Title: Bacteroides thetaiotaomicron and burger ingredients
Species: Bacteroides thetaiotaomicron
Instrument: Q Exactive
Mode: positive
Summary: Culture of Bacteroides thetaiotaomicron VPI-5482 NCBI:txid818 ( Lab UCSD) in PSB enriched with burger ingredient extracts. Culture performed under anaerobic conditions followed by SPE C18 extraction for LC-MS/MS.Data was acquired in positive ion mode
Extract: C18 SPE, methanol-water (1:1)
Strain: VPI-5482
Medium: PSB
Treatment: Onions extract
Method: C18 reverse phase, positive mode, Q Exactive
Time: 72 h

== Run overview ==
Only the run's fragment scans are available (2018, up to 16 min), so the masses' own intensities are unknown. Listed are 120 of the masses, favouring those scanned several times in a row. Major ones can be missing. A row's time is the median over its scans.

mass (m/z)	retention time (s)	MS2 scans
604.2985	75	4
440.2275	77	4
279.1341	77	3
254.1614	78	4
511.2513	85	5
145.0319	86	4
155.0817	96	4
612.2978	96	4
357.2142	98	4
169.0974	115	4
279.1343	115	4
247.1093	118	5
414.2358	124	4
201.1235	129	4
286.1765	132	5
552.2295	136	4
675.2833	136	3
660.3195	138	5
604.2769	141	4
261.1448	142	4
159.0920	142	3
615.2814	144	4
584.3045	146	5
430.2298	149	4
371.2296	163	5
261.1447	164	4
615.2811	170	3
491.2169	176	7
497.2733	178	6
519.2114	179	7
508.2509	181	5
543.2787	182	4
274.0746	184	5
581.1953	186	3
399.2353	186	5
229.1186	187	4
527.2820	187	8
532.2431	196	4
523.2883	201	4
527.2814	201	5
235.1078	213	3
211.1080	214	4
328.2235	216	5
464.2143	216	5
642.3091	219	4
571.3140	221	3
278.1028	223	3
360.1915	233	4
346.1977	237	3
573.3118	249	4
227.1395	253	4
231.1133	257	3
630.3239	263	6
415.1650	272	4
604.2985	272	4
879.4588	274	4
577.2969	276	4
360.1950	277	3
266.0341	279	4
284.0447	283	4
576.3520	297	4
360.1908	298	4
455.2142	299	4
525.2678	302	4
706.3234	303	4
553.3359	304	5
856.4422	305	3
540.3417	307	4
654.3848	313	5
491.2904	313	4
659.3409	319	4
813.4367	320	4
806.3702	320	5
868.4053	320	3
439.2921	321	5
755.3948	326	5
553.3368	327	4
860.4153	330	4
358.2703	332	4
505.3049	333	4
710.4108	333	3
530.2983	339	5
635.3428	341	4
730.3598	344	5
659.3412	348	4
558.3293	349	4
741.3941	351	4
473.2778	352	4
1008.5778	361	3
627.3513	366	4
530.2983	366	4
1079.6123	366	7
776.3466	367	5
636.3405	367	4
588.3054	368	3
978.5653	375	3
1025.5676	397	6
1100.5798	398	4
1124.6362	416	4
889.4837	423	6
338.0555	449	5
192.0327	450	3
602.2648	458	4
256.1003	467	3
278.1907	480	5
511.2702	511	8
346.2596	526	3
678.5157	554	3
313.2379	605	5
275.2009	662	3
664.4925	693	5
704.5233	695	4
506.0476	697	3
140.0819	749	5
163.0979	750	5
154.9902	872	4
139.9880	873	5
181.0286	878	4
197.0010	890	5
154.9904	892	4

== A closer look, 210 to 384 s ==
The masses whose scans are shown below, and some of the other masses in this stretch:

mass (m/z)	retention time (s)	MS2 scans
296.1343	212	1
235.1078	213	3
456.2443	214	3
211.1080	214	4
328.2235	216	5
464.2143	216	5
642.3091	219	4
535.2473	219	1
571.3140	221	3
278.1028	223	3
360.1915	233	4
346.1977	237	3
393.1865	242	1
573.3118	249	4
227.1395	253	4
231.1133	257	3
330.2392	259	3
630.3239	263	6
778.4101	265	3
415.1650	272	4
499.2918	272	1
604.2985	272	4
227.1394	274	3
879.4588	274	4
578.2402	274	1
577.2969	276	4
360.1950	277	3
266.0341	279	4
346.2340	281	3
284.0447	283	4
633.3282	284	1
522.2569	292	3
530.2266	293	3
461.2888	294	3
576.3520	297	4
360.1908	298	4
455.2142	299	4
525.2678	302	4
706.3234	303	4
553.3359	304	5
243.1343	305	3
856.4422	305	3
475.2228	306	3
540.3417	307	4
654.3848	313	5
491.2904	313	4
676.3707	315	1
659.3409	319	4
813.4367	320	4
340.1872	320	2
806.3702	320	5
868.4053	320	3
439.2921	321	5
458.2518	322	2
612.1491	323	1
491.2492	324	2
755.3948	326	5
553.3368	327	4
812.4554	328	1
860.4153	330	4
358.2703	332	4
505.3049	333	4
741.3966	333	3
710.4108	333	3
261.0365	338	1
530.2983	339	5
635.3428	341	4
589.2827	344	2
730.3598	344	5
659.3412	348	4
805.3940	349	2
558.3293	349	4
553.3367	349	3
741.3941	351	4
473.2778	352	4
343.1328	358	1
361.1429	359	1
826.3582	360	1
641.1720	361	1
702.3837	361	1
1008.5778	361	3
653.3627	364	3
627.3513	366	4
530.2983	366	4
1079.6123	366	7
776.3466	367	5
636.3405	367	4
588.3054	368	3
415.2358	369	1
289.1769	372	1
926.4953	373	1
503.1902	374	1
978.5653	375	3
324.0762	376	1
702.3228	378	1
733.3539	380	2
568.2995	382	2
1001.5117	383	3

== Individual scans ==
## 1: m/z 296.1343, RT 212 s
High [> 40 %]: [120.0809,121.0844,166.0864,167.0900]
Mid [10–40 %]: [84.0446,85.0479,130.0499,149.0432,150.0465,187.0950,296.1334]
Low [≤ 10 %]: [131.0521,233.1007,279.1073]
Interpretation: Fragments with one fitting formula: 130.0499 C5H8NO3+, 84.0446 C4H6NO+. Commonly read as 84.0446 (glutamate or glutamine fragment), though other structures fit.

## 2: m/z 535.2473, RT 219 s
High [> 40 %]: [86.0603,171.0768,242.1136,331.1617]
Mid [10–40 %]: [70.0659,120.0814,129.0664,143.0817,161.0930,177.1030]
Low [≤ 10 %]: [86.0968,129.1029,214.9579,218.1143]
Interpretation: Fragments with one fitting formula: 171.0768 C7H11N2O3+, 143.0817 C6H11N2O2+, 129.0664 C5H9N2O2+, 120.0814 C8H10N+, 86.0968 C5H12N+, 86.0603 C4H8NO+. Commonly read as 120.0814 (phenylalanine immonium), though other structures fit.

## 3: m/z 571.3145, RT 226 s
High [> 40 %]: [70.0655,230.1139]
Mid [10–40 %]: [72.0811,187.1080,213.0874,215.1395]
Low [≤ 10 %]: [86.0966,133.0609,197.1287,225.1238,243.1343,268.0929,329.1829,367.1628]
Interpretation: Fragments with one fitting formula: 72.0811 C4H10N+, 70.0655 C4H8N+. Commonly read as 70.0655 (proline immonium), though other structures fit.

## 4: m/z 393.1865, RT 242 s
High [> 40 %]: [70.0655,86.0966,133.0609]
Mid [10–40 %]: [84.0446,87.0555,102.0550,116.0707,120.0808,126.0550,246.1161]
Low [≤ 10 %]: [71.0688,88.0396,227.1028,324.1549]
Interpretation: Fragments with one fitting formula: 126.0550 C6H8NO2+, 120.0808 C8H10N+, 116.0707 C5H10NO2+, 102.0550 C4H8NO2+, 88.0396 C3H6NO2+, 87.0555 C3H7N2O+, 86.0966 C5H12N+, 84.0446 C4H6NO+, 70.0655 C4H8N+. Commonly read as 86.0966 (leucine or isoleucine immonium), 70.0655 (proline immonium), though other structures fit. Candidate ion formulas, none certain: C16H29N2O9+, score 0.14.

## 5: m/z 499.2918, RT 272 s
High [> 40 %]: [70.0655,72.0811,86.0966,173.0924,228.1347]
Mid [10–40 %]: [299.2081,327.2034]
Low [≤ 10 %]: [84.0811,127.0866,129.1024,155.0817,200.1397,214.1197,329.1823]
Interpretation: Fragments with one fitting formula: 173.0924 C7H13N2O3+, 155.0817 C7H11N2O2+, 86.0966 C5H12N+, 72.0811 C4H10N+, 70.0655 C4H8N+. Commonly read as 86.0966 (leucine or isoleucine immonium), 70.0655 (proline immonium), though other structures fit. Candidate ion formulas, none certain: C27H39N4O5+, score 0.25.

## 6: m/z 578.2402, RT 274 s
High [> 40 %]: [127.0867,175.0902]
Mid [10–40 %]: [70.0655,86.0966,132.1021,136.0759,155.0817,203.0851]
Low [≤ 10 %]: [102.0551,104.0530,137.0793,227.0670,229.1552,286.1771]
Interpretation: Fragments with one fitting formula: 155.0817 C7H11N2O2+, 136.0759 C8H10NO+, 132.1021 C6H14NO2+, 127.0867 C6H11N2O+, 102.0551 C4H8NO2+, 86.0966 C5H12N+, 70.0655 C4H8N+. Commonly read as 136.0759 (tyrosine immonium), 86.0966 (leucine or isoleucine immonium), 70.0655 (proline immonium), though other structures fit.

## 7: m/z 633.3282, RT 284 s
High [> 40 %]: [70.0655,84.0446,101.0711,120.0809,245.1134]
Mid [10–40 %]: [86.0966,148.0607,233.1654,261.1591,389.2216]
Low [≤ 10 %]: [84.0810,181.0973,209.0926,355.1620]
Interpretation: Fragments with one fitting formula: 148.0607 C5H10NO4+, 120.0809 C8H10N+, 101.0711 C4H9N2O+, 86.0966 C5H12N+, 84.0810 C5H10N+, 84.0446 C4H6NO+, 70.0655 C4H8N+. Commonly read as 120.0809 (phenylalanine immonium), 86.0966 (leucine or isoleucine immonium), 84.0446 (glutamate or glutamine fragment), though other structures fit.

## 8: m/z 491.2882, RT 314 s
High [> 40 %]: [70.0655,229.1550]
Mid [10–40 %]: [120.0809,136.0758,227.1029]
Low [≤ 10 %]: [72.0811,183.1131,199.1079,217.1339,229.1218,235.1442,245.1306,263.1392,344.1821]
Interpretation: C25H39N4O6+; most likely C25H38N4O6 as [M+H]+. No structure assigned. Confidence 0.89.
Fragment ions:
- m/z 70.0655 C4H8N+
- m/z 72.0811 C4H10N+
- m/z 120.0809 C8H10N+
- m/z 136.0758 C8H10NO+
- m/z 183.1131 C9H15N2O2+
- m/z 199.1079 C9H15N2O3+
- m/z 217.1339 C13H17N2O+
- m/z 227.1029 C10H15N2O4+
- m/z 229.1218 C15H17O2+
- m/z 229.1550 C11H21N2O3+
- m/z 235.1442 C13H19N2O2+
- m/z 344.1821 C15H26N3O6+
Possible structures for C25H38N4O6 [M+H]+ (probability):
- 0.18 tyrosyl-l-valyl-l-prolyl-l-leucine, CC(C)CC(NC(=O)C1CCCN1C(=O)C(NC(=O)C(N)Cc1ccc(O)cc1)C(C)C)C(=O)O
- 0.03 CCC(C)C(NC(=O)C1CCCN1C(=O)C(NC(=O)C(N)Cc1ccc(O)cc1)C(C)C)C(=O)O (in silico)
- 0.79 other

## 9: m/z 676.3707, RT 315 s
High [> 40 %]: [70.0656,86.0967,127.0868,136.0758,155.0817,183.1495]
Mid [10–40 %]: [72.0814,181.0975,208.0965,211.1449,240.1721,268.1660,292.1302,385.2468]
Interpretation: Fragments with one fitting formula: 155.0817 C7H11N2O2+, 136.0758 C8H10NO+, 127.0868 C6H11N2O+, 86.0967 C5H12N+, 70.0656 C4H8N+. Commonly read as 136.0758 (tyrosine immonium), 86.0967 (leucine or isoleucine immonium), 70.0656 (proline immonium), though other structures fit.

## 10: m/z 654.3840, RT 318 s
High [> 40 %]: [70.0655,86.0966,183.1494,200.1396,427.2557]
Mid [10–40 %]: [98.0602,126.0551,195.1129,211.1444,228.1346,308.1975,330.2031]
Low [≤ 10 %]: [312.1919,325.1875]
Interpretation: [M+H]+ of C30H51N7O9; a weak lead is CCC(C)C(NC(=O)C(N)CC(N)=O)C(=O)N1CCCC1C(=O)N1CCCC1C(=O)NC(CC(C)C)C(=O)NC(C(=O)O)C(C)O or something close to it. Confidence 0.52. Class: Polypeptides.
Fragment ions:
- m/z 70.0655 C4H8N+
- m/z 86.0966 C5H12N+
- m/z 98.0602 C5H8NO+
- m/z 126.0551 C6H8NO2+
- m/z 183.1494 C10H19N2O+
- m/z 195.1129 C10H15N2O2+
- m/z 200.1396 C9H18N3O2+
- m/z 211.1444 C11H19N2O2+
- m/z 228.1346 C10H18N3O3+
- m/z 308.1975 C16H26N3O3+
- m/z 312.1919 C15H26N3O4+
- m/z 325.1875 C15H25N4O4+
- m/z 427.2557 C20H35N4O6+

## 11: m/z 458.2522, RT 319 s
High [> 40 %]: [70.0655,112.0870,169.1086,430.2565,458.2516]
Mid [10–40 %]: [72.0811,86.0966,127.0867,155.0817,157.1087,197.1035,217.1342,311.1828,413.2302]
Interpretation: Tentative composition C22H32N7O4+. Confidence 0.80. Class: Carboxylic acids and derivatives.
Fragment ions:
- m/z 70.0655 C4H8N+
- m/z 72.0811 C4H10N+
- m/z 86.0966 C5H12N+
- m/z 112.0870 C5H10N3+
- m/z 127.0867 C6H11N2O+
- m/z 155.0817 C7H11N2O2+
- m/z 157.1087 C6H13N4O+
- m/z 169.1086 C7H13N4O+
- m/z 197.1035 C8H13N4O2+
- m/z 217.1342 C13H17N2O+
- m/z 311.1828 C13H23N6O3+
- m/z 413.2302 C21H29N6O3+ loss of CH3NO
- m/z 430.2565 C21H32N7O3+ loss of CO
- m/z 458.2516 precursor
Possible structures for C22H31N7O4 [M+H]+ (probability):
- 0.08 N=C(N)NCCCC1NC(=O)CNC(=O)C2CCCN2C(=O)C(Cc2ccccc2)NC1=O (in silico)
- 0.04 N=C(N)NCCCC1NC(=O)C(Cc2ccccc2)NC(=O)C2CCCN2C(=O)CNC1=O (in silico)
- 0.88 other

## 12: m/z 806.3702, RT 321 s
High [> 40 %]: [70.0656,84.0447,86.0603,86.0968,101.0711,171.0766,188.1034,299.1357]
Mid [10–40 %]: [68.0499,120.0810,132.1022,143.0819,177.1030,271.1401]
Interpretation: Fragments with one fitting formula: 171.0766 C7H11N2O3+, 143.0819 C6H11N2O2+, 132.1022 C6H14NO2+, 120.0810 C8H10N+, 101.0711 C4H9N2O+, 86.0968 C5H12N+, 86.0603 C4H8NO+, 84.0447 C4H6NO+, 70.0656 C4H8N+, 68.0499 C4H6N+. Commonly read as 120.0810 (phenylalanine immonium), 86.0968 (leucine or isoleucine immonium), 84.0447 (glutamate or glutamine fragment), though other structures fit.

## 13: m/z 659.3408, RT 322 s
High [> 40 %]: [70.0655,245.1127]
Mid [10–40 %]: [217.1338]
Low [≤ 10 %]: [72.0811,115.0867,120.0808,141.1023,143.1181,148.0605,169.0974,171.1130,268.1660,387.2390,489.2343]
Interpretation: Likely CC(NC(=O)C(N)C(C)C)C(=O)N1CCCC1C(=O)NC(Cc1ccccc1)C(=O)N1CCCC1C(=O)NC(CCC(=O)O)C(=O)O or a close isomer (C32H46N6O9, [M+H]+). Confidence 0.74. Class: Carboxylic acids and derivatives.
Fragment ions:
- m/z 70.0655 C4H8N+
- m/z 72.0811 C4H10N+
- m/z 120.0808 C8H10N+
- m/z 171.1130 C8H15N2O2+
- m/z 217.1338 C13H17N2O+
- m/z 245.1127 C10H17N2O5+
- m/z 268.1660 C13H22N3O3+

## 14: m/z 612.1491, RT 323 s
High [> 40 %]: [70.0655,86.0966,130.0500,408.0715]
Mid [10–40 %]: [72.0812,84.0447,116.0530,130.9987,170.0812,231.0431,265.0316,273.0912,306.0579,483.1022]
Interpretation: Fragments with one fitting formula: 170.0812 C8H12NO3+, 130.0500 C5H8NO3+, 86.0966 C5H12N+, 84.0447 C4H6NO+, 72.0812 C4H10N+, 70.0655 C4H8N+. Commonly read as 86.0966 (leucine or isoleucine immonium), 84.0447 (glutamate or glutamine fragment), 70.0655 (proline immonium), though other structures fit.

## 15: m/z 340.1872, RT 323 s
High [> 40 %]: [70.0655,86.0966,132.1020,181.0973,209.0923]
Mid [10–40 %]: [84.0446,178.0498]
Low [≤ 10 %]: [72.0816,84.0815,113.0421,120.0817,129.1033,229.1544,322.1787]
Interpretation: [M+H]+ of C16H25N3O5; a weak lead is CCC(C)C(NC(=O)C1CCC(=O)N1)C(=O)N1CCCC1C(=O)O or something close to it. Confidence 0.51.
Fragment ions:
- m/z 70.0655 C4H8N+
- m/z 84.0446 C4H6NO+
- m/z 86.0966 C5H12N+
- m/z 132.1020 C6H14NO2+
- m/z 178.0498 C9H8NO3+
- m/z 181.0973 C9H13N2O2+
- m/z 209.0923 C10H13N2O3+
- m/z 229.1544 C11H21N2O3+
Possible structures for C16H25N3O5 [M+H]+ (probability):
- 0.06 CCC(C)C(NC(=O)C1CCC(=O)N1)C(=O)N1CCCC1C(=O)O
- 0.03 CC(C)CC(NC(=O)C1CCCN1C(=O)C1CCC(=O)N1)C(=O)O (in silico)
- 0.03 CCC(C)C(NC(=O)C1CCCN1C(=O)C1CCC(=O)N1)C(=O)O (in silico)
- 0.88 other

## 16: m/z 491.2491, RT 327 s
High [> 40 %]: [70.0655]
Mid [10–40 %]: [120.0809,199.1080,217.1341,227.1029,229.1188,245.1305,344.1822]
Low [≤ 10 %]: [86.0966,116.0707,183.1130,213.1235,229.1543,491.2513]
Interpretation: C24H35N4O7+; most likely C24H34N4O7 as [M+H]+. No structure assigned. Confidence 0.99. Class: Polypeptides.
Fragment ions:
- m/z 70.0655 C4H8N+
- m/z 86.0966 C5H12N+
- m/z 116.0707 C5H10NO2+
- m/z 120.0809 C8H10N+
- m/z 183.1130 C9H15N2O2+
- m/z 199.1080 C9H15N2O3+
- m/z 213.1235 C10H17N2O3+
- m/z 217.1341 C13H17N2O+
- m/z 227.1029 C10H15N2O4+
- m/z 229.1188 C10H17N2O4+
- m/z 229.1543 C11H21N2O3+
- m/z 344.1822 C15H26N3O6+
- m/z 491.2513 precursor
Possible structures for C24H34N4O7 [M+H]+ (probability):
- 0.23 CC(C)C(NC(=O)C(CCC(=O)O)NC(=O)C1CCCN1C(=O)C(N)Cc1ccccc1)C(=O)O (in silico)
- 0.77 other

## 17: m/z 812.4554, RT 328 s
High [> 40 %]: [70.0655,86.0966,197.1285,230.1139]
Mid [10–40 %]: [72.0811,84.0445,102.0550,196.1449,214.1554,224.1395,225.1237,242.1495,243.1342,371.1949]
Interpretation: C36H62N9O12+; most likely C36H61N9O12 as [M+H]+. No structure assigned. Confidence 0.97.
Fragment ions:
- m/z 70.0655 C4H8N+
- m/z 72.0811 C4H10N+
- m/z 84.0445 C4H6NO+
- m/z 86.0966 C5H12N+
- m/z 102.0550 C4H8NO2+
- m/z 196.1449 C10H18N3O+
- m/z 197.1285 C10H17N2O2+
- m/z 214.1554 C10H20N3O2+
- m/z 224.1395 C11H18N3O2+
- m/z 225.1237 C11H17N2O3+
- m/z 230.1139 C9H16N3O4+
- m/z 242.1495 C11H20N3O3+
- m/z 243.1342 C11H19N2O4+
- m/z 371.1949 C17H23N8O2+

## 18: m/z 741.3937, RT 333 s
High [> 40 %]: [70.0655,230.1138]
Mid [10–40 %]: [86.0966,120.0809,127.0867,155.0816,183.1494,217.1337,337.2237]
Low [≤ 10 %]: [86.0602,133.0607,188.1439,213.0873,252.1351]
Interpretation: Composition C36H53N8O9+; not identified further. Confidence 0.97.
Fragment ions:
- m/z 70.0655 C4H8N+
- m/z 86.0602 C4H8NO+
- m/z 86.0966 C5H12N+
- m/z 120.0809 C8H10N+
- m/z 127.0867 C6H11N2O+
- m/z 133.0607 C4H9N2O3+
- m/z 155.0816 C7H11N2O2+
- m/z 183.1494 C10H19N2O+
- m/z 188.1439 C13H18N+
- m/z 213.0873 C9H13N2O4+
- m/z 217.1337 C13H17N2O+
- m/z 230.1138 C9H16N3O4+
- m/z 252.1351 C12H18N3O3+
- m/z 337.2237 C17H29N4O3+

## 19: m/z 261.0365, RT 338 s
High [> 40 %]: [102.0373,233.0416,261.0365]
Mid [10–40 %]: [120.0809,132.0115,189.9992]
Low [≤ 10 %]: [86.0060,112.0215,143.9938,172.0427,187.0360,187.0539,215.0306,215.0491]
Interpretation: Tentative composition C9H13N2O3S2+. Confidence 0.72. Class: Carboxylic acids and derivatives.
Fragment ions:
- m/z 102.0373 C4H8NS+
- m/z 112.0215 C5H6NS+
- m/z 120.0809 C8H10N+
- m/z 132.0115 C4H6NO2S+
- m/z 143.9938 C5H6NS2+
- m/z 172.0427 C7H10NO2S+ loss of C2H3NOS
- m/z 187.0360 C7H11N2S2+ loss of C2H2O3
- m/z 187.0539 C7H11N2O2S+ loss of C2H2OS
- m/z 189.9992 C6H8NO2S2+ loss of C3H5NO
- m/z 215.0306 C8H11N2OS2+ loss of CH2O2
- m/z 215.0491 C8H11N2O3S+ loss of CH2S
- m/z 233.0416 C8H13N2O2S2+ loss of CO
- m/z 261.0365 precursor

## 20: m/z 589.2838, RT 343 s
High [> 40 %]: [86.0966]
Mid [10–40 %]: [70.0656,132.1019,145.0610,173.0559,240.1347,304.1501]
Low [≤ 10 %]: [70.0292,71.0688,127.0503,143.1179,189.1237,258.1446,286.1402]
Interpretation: Composition C24H41N6O11+; not identified further. Confidence 1.00.
Fragment ions:
- m/z 70.0292 C3H4NO+
- m/z 70.0656 C4H8N+
- m/z 86.0966 C5H12N+
- m/z 127.0503 C5H7N2O2+
- m/z 132.1019 C6H14NO2+
- m/z 143.1179 C7H15N2O+
- m/z 145.0610 C5H9N2O3+
- m/z 173.0559 C6H9N2O4+
- m/z 189.1237 C8H17N2O3+
- m/z 240.1347 C11H18N3O3+
- m/z 258.1446 C11H20N3O4+
- m/z 286.1402 C12H20N3O5+
- m/z 304.1501 C12H22N3O6+

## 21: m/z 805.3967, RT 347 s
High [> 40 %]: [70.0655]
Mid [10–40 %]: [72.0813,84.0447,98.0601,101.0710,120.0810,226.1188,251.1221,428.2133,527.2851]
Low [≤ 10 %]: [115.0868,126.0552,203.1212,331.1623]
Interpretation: Fragments with one fitting formula: 126.0552 C6H8NO2+, 120.0810 C8H10N+, 115.0868 C5H11N2O+, 101.0710 C4H9N2O+, 98.0601 C5H8NO+, 84.0447 C4H6NO+, 72.0813 C4H10N+, 70.0655 C4H8N+. Commonly read as 70.0655 (proline immonium), though other structures fit.

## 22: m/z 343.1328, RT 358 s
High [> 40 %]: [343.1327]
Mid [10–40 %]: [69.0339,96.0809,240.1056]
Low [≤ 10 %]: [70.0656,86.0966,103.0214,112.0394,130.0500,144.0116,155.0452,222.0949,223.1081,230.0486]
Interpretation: Tentative composition C15H23N2O5S+. Confidence 0.89.
Fragment ions:
- m/z 69.0339 C4H5O+
- m/z 70.0656 C4H8N+
- m/z 86.0966 C5H12N+
- m/z 96.0809 C6H10N+
- m/z 103.0214 C4H7OS+
- m/z 112.0394 C5H6NO2+
- m/z 130.0500 C5H8NO3+
- m/z 144.0116 C5H6NO2S+
- m/z 155.0452 C6H7N2O3+
- m/z 222.0949 C12H16NOS+
- m/z 223.1081 C11H15N2O3+
- m/z 230.0486 C9H12NO4S+
- m/z 240.1056 C12H18NO2S+
- m/z 343.1327 precursor

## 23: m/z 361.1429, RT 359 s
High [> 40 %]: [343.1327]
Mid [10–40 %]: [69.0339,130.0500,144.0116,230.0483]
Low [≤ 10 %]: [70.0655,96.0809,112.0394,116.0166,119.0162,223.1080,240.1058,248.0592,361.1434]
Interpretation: C15H25N2O6S+; most likely C15H24N2O6S as [M+H]+. No structure assigned. Confidence 0.92.
Fragment ions:
- m/z 69.0339 C4H5O+
- m/z 70.0655 C4H8N+
- m/z 96.0809 C6H10N+
- m/z 112.0394 C5H6NO2+
- m/z 116.0166 C4H6NOS+
- m/z 130.0500 C5H8NO3+
- m/z 144.0116 C5H6NO2S+
- m/z 223.1080 C11H15N2O3+
- m/z 230.0483 C9H12NO4S+
- m/z 240.1058 C12H18NO2S+
- m/z 343.1327 C15H23N2O5S+ loss of H2O
- m/z 361.1434 precursor

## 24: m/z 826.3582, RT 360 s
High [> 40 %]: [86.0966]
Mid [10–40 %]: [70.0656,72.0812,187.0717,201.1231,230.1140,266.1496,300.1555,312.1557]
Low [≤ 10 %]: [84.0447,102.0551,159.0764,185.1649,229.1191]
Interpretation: Fragments with one fitting formula: 159.0764 C6H11N2O3+, 102.0551 C4H8NO2+, 86.0966 C5H12N+, 84.0447 C4H6NO+, 72.0812 C4H10N+, 70.0656 C4H8N+. Commonly read as 86.0966 (leucine or isoleucine immonium), 70.0656 (proline immonium), though other structures fit.

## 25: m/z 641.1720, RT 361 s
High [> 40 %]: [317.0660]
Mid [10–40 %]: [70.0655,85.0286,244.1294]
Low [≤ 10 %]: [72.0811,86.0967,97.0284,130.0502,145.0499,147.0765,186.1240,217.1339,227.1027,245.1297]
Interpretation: Losses from the precursor: C12H20O10 to 317.0660. Fragments with one fitting formula: 147.0765 C5H11N2O3+, 97.0284 C5H5O2+, 86.0967 C5H12N+, 85.0286 C4H5O2+, 72.0811 C4H10N+, 70.0655 C4H8N+. Commonly read as 70.0655 (proline immonium), though other structures fit.

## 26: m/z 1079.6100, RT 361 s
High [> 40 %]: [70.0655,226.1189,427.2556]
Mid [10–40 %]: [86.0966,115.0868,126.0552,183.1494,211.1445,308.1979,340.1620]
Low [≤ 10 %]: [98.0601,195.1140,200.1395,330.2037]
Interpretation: Tentative composition C49H83N12O15+. Confidence 0.64.
Fragment ions:
- m/z 70.0655 C4H8N+
- m/z 86.0966 C5H12N+
- m/z 98.0601 C5H8NO+
- m/z 115.0868 C5H11N2O+
- m/z 126.0552 C6H8NO2+
- m/z 183.1494 C10H19N2O+
- m/z 195.1140 C10H15N2O2+
- m/z 200.1395 C9H18N3O2+
- m/z 211.1445 C11H19N2O2+
- m/z 226.1189 C10H16N3O3+
- m/z 308.1979 C16H26N3O3+
- m/z 340.1620 C14H22N5O5+

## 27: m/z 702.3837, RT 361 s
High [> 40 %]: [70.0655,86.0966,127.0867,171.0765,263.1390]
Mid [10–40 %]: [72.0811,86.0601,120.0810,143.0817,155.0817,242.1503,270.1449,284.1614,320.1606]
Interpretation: Tentative composition C34H52N7O9+. Confidence 0.76.
Fragment ions:
- m/z 70.0655 C4H8N+
- m/z 72.0811 C4H10N+
- m/z 86.0601 C4H8NO+
- m/z 86.0966 C5H12N+
- m/z 120.0810 C8H10N+
- m/z 127.0867 C6H11N2O+
- m/z 143.0817 C6H11N2O2+
- m/z 155.0817 C7H11N2O2+
- m/z 171.0765 C7H11N2O3+
- m/z 242.1503 C11H20N3O3+
- m/z 263.1390 C14H19N2O3+
- m/z 270.1449 C12H20N3O4+
- m/z 320.1606 C16H22N3O4+

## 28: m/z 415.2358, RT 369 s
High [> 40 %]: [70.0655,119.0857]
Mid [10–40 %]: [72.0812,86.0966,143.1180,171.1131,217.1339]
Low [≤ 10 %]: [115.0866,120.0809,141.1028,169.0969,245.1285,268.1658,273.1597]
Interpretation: C22H31N4O4+; most likely C22H30N4O4 as [M+H]+. No structure assigned. Confidence 0.96. Class: Carboxylic acids and derivatives.
Fragment ions:
- m/z 70.0655 C4H8N+
- m/z 72.0812 C4H10N+
- m/z 86.0966 C5H12N+
- m/z 119.0857 C9H11+
- m/z 120.0809 C8H10N+
- m/z 143.1180 C7H15N2O+
- m/z 171.1131 C8H15N2O2+
- m/z 217.1339 C13H17N2O+
- m/z 245.1285 C14H17N2O2+
- m/z 268.1658 C13H22N3O3+
Possible structures for C22H30N4O4 [M+H]+ (probability):
- 0.06 CC1NC(=O)C(C(C)C)NC(=O)C(Cc2ccccc2)NC(=O)C2CCCN2C1=O (in silico)
- 0.06 CC1NC(=O)C2CCCN2C(=O)C(Cc2ccccc2)NC(=O)C(C(C)C)NC1=O (in silico)
- 0.88 other

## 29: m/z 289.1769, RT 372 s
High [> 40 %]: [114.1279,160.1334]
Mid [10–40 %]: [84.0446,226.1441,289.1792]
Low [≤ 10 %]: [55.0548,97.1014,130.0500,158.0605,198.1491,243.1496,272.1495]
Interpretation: Level 3: related to the [M+H]+ ion of gamma-Glutamylleucine, CC(C)CC(NC(=O)CCC(N)C(=O)O)C(=O)O, with +C2H4 (+28.0313 Da). Formula C13H24N2O5, [M+H]+.
Fragment ions:
- m/z 84.0446 C4H6NO+
- m/z 114.1279 C7H16N+
- m/z 130.0500 C5H8NO3+
- m/z 160.1334 C8H18NO2+
- m/z 198.1491 C11H20NO2+ loss of C2H5NO3
- m/z 226.1441 C12H20NO3+ loss of CH5NO2
- m/z 272.1495 C13H22NO5+ loss of NH3
- m/z 289.1792 precursor

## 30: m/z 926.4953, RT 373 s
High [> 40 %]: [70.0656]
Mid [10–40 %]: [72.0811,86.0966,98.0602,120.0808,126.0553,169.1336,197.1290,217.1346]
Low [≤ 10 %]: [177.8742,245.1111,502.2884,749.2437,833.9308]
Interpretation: [M+H]+ of C45H67N9O12; a weak lead is CCC(C)C(NC(=O)C(Cc1ccccc1)NC(=O)C1CCCN1C(=O)C1CCCN1C(=O)C(N)C(C)C)C(=O)NC(CCC(N)=O)C(=O)N1CCCC1C(=O)NC(CCC(=O)O)C(=O)O or something close to it. Confidence 0.52.
Fragment ions:
- m/z 70.0656 C4H8N+
- m/z 72.0811 C4H10N+
- m/z 86.0966 C5H12N+
- m/z 98.0602 C5H8NO+
- m/z 120.0808 C8H10N+
- m/z 126.0553 C6H8NO2+
- m/z 169.1336 C9H17N2O+
- m/z 197.1290 C10H17N2O2+
- m/z 217.1346 C13H17N2O+
Possible structures for C45H67N9O12 [M+H]+ (probability):
- 0.15 CCC(C)C(NC(=O)C(Cc1ccccc1)NC(=O)C1CCCN1C(=O)C1CCCN1C(=O)C(N)C(C)C)C(=O)NC(CCC(N)=O)C(=O)N1CCCC1C(=O)NC(CCC(=O)O)C(=O)O
- 0.04 CC(C)CC(NC(=O)C(Cc1ccccc1)NC(=O)C1CCCN1C(=O)C1CCCN1C(=O)C(N)C(C)C)C(=O)NC(CCC(N)=O)C(=O)N1CCCC1C(=O)NC(CCC(=O)O)C(=O)O (in silico)
- 0.81 other

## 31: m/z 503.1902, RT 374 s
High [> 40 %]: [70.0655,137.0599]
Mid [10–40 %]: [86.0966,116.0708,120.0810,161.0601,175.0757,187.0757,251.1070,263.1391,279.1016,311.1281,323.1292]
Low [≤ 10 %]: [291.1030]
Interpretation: Fragments with one fitting formula: 137.0599 C8H9O2+, 120.0810 C8H10N+, 116.0708 C5H10NO2+, 86.0966 C5H12N+, 70.0655 C4H8N+. Commonly read as 86.0966 (leucine or isoleucine immonium), 70.0655 (proline immonium), though other structures fit.

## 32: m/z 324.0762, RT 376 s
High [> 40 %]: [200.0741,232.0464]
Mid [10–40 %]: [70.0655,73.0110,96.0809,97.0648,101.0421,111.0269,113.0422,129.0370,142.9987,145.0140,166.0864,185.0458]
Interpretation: Fragments with one fitting formula: 166.0864 C9H12NO2+, 97.0648 C6H9O+, 96.0809 C6H10N+, 70.0655 C4H8N+.

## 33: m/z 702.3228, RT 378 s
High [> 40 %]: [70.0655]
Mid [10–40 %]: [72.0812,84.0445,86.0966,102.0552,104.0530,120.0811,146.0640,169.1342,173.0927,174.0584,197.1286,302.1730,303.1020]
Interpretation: Fragments with one fitting formula: 173.0927 C7H13N2O3+, 169.1342 C9H17N2O+, 120.0811 C8H10N+, 102.0552 C4H8NO2+, 86.0966 C5H12N+, 84.0445 C4H6NO+, 72.0812 C4H10N+, 70.0655 C4H8N+. Commonly read as 86.0966 (leucine or isoleucine immonium), 70.0655 (proline immonium), though other structures fit.

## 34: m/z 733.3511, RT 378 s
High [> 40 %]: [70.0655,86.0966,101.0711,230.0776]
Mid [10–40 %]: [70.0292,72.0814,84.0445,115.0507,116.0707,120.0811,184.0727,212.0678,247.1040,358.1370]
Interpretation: C33H49N8O11+; most likely C33H48N8O11 as [M+H]+. No structure assigned. Confidence 0.96. Class: Polypeptides.
Fragment ions:
- m/z 70.0292 C3H4NO+
- m/z 70.0655 C4H8N+
- m/z 72.0814 C4H10N+
- m/z 84.0445 C4H6NO+
- m/z 86.0966 C5H12N+
- m/z 101.0711 C4H9N2O+
- m/z 115.0507 C4H7N2O2+
- m/z 116.0707 C5H10NO2+
- m/z 120.0811 C8H10N+
- m/z 230.0776 C8H12N3O5+
- m/z 247.1040 C8H15N4O5+
- m/z 358.1370 C13H20N5O7+

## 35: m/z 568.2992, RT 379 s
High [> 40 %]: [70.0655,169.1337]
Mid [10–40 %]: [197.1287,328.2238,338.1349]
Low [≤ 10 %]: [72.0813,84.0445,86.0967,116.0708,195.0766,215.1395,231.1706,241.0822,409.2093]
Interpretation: C26H42N5O9+; most likely C26H41N5O9 as [M+H]+. No structure assigned. Confidence 0.99. Class: Polypeptides.
Fragment ions:
- m/z 70.0655 C4H8N+
- m/z 72.0813 C4H10N+
- m/z 84.0445 C4H6NO+
- m/z 86.0967 C5H12N+
- m/z 169.1337 C9H17N2O+
- m/z 197.1287 C10H17N2O2+
- m/z 241.0822 C10H13N2O5+
- m/z 328.2238 C16H30N3O4+
- m/z 338.1349 C15H20N3O6+
- m/z 409.2093 C19H29N4O6+
Possible structures for C26H41N5O9 [M+H]+ (probability):
- 0.12 CC(C)CC(NC(=O)C(NC(=O)C1CCCN1C(=O)C(CCC(=O)O)NC(=O)C1CCC(=O)N1)C(C)C)C(=O)O (in silico)
- 0.88 other

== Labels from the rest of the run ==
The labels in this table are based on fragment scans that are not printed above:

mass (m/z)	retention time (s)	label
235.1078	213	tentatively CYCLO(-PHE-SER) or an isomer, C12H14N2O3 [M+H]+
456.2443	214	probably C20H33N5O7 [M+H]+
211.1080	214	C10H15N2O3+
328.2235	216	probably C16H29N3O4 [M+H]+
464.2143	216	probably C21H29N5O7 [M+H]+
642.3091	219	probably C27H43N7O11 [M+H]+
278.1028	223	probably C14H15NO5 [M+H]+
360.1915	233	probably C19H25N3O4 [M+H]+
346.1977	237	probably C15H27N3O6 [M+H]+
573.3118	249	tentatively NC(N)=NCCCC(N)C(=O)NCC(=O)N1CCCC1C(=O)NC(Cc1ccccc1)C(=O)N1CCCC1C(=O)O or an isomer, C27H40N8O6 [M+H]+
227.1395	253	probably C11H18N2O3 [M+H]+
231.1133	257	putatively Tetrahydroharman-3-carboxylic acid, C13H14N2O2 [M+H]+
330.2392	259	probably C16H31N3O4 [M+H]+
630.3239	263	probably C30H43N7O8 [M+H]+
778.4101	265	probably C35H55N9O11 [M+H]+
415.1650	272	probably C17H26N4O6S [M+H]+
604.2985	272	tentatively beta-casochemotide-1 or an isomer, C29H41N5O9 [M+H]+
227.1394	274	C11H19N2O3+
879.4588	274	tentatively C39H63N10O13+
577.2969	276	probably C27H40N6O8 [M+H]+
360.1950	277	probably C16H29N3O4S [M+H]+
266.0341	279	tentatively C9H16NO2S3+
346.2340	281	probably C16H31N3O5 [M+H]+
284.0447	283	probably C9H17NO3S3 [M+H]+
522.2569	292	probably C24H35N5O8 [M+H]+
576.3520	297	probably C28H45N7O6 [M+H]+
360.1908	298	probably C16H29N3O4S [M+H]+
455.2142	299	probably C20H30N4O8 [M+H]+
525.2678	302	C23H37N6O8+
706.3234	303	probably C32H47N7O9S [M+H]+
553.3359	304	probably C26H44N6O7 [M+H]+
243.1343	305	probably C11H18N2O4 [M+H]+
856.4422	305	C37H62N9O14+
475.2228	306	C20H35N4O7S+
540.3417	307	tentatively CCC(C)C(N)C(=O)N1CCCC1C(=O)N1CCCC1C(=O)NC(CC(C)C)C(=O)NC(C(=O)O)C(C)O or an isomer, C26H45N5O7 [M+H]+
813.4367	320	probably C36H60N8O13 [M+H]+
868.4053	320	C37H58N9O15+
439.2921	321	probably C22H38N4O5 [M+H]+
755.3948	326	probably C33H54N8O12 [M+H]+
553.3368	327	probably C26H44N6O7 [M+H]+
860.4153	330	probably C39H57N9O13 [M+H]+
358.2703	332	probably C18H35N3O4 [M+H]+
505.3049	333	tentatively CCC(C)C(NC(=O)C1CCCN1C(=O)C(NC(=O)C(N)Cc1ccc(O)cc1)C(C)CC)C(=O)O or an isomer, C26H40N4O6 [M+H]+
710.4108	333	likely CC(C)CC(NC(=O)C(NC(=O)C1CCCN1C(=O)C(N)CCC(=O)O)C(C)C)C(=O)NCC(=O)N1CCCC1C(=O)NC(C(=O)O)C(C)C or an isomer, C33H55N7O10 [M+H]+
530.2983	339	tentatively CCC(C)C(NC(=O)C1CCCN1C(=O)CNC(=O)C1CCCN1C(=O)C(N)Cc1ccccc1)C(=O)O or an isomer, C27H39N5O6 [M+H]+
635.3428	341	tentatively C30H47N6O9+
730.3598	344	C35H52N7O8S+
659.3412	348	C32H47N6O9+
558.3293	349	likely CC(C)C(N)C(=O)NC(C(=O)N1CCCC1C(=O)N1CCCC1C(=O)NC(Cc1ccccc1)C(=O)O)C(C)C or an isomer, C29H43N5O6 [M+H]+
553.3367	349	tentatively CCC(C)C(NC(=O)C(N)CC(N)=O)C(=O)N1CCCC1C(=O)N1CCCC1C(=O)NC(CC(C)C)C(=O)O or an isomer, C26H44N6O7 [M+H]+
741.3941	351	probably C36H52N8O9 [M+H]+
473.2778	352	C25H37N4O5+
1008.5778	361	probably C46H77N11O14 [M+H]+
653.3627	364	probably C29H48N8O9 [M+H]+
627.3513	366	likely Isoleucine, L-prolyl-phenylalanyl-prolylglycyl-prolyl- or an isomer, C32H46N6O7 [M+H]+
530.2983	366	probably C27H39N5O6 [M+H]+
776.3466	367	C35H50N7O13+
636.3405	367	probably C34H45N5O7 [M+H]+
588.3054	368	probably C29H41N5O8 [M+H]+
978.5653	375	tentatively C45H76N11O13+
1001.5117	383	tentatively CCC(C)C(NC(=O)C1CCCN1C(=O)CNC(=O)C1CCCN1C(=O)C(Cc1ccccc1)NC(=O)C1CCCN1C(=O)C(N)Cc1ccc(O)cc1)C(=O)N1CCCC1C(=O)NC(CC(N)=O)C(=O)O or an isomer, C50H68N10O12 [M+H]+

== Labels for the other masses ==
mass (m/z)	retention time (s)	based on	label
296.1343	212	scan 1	unlabelled
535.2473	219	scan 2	unlabelled
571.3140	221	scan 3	unlabelled
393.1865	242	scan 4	unlabelled
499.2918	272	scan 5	unlabelled
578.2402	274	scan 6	unlabelled
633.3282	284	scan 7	unlabelled
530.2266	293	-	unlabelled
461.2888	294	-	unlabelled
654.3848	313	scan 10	tentatively CCC(C)C(NC(=O)C(N)CC(N)=O)C(=O)N1CCCC1C(=O)N1CCCC1C(=O)NC(CC(C)C)C(=O)NC(C(=O)O)C(C)O or an isomer, C30H51N7O9 [M+H]+
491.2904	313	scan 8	probably C25H38N4O6 [M+H]+
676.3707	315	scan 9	unlabelled
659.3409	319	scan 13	likely CC(NC(=O)C(N)C(C)C)C(=O)N1CCCC1C(=O)NC(Cc1ccccc1)C(=O)N1CCCC1C(=O)NC(CCC(=O)O)C(=O)O or an isomer, C32H46N6O9 [M+H]+
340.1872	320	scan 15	tentatively CCC(C)C(NC(=O)C1CCC(=O)N1)C(=O)N1CCCC1C(=O)O or an isomer, C16H25N3O5 [M+H]+
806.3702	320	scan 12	unlabelled
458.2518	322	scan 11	tentatively C22H32N7O4+
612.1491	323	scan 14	unlabelled
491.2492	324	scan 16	probably C24H34N4O7 [M+H]+
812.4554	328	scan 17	probably C36H61N9O12 [M+H]+
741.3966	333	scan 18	C36H53N8O9+
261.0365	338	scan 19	tentatively C9H13N2O3S2+
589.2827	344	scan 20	C24H41N6O11+
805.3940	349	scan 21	unlabelled
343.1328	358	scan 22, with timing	probably [M+H-H2O]+ of the molecule that gives 361.1429 (C15H24N2O6S)
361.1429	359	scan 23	probably C15H24N2O6S [M+H]+
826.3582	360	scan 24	unlabelled
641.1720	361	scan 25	unlabelled
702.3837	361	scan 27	tentatively C34H52N7O9+
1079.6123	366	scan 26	tentatively C49H83N12O15+
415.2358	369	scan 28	probably C22H30N4O4 [M+H]+
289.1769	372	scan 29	probably C13H24N2O5 [M+H]+
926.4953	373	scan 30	tentatively CCC(C)C(NC(=O)C(Cc1ccccc1)NC(=O)C1CCCN1C(=O)C1CCCN1C(=O)C(N)C(C)C)C(=O)NC(CCC(N)=O)C(=O)N1CCCC1C(=O)NC(CCC(=O)O)C(=O)O or an isomer, C45H67N9O12 [M+H]+
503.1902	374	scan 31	unlabelled
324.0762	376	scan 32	unlabelled
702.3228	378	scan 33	unlabelled
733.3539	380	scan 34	probably C33H48N8O11 [M+H]+
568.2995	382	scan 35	probably C26H41N5O9 [M+H]+

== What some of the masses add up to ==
- At 359 s, 2 masses probably come from one molecule, C15H24N2O6S: 361.1429 [M+H]+ and 343.1328 [M+H-H2O]+.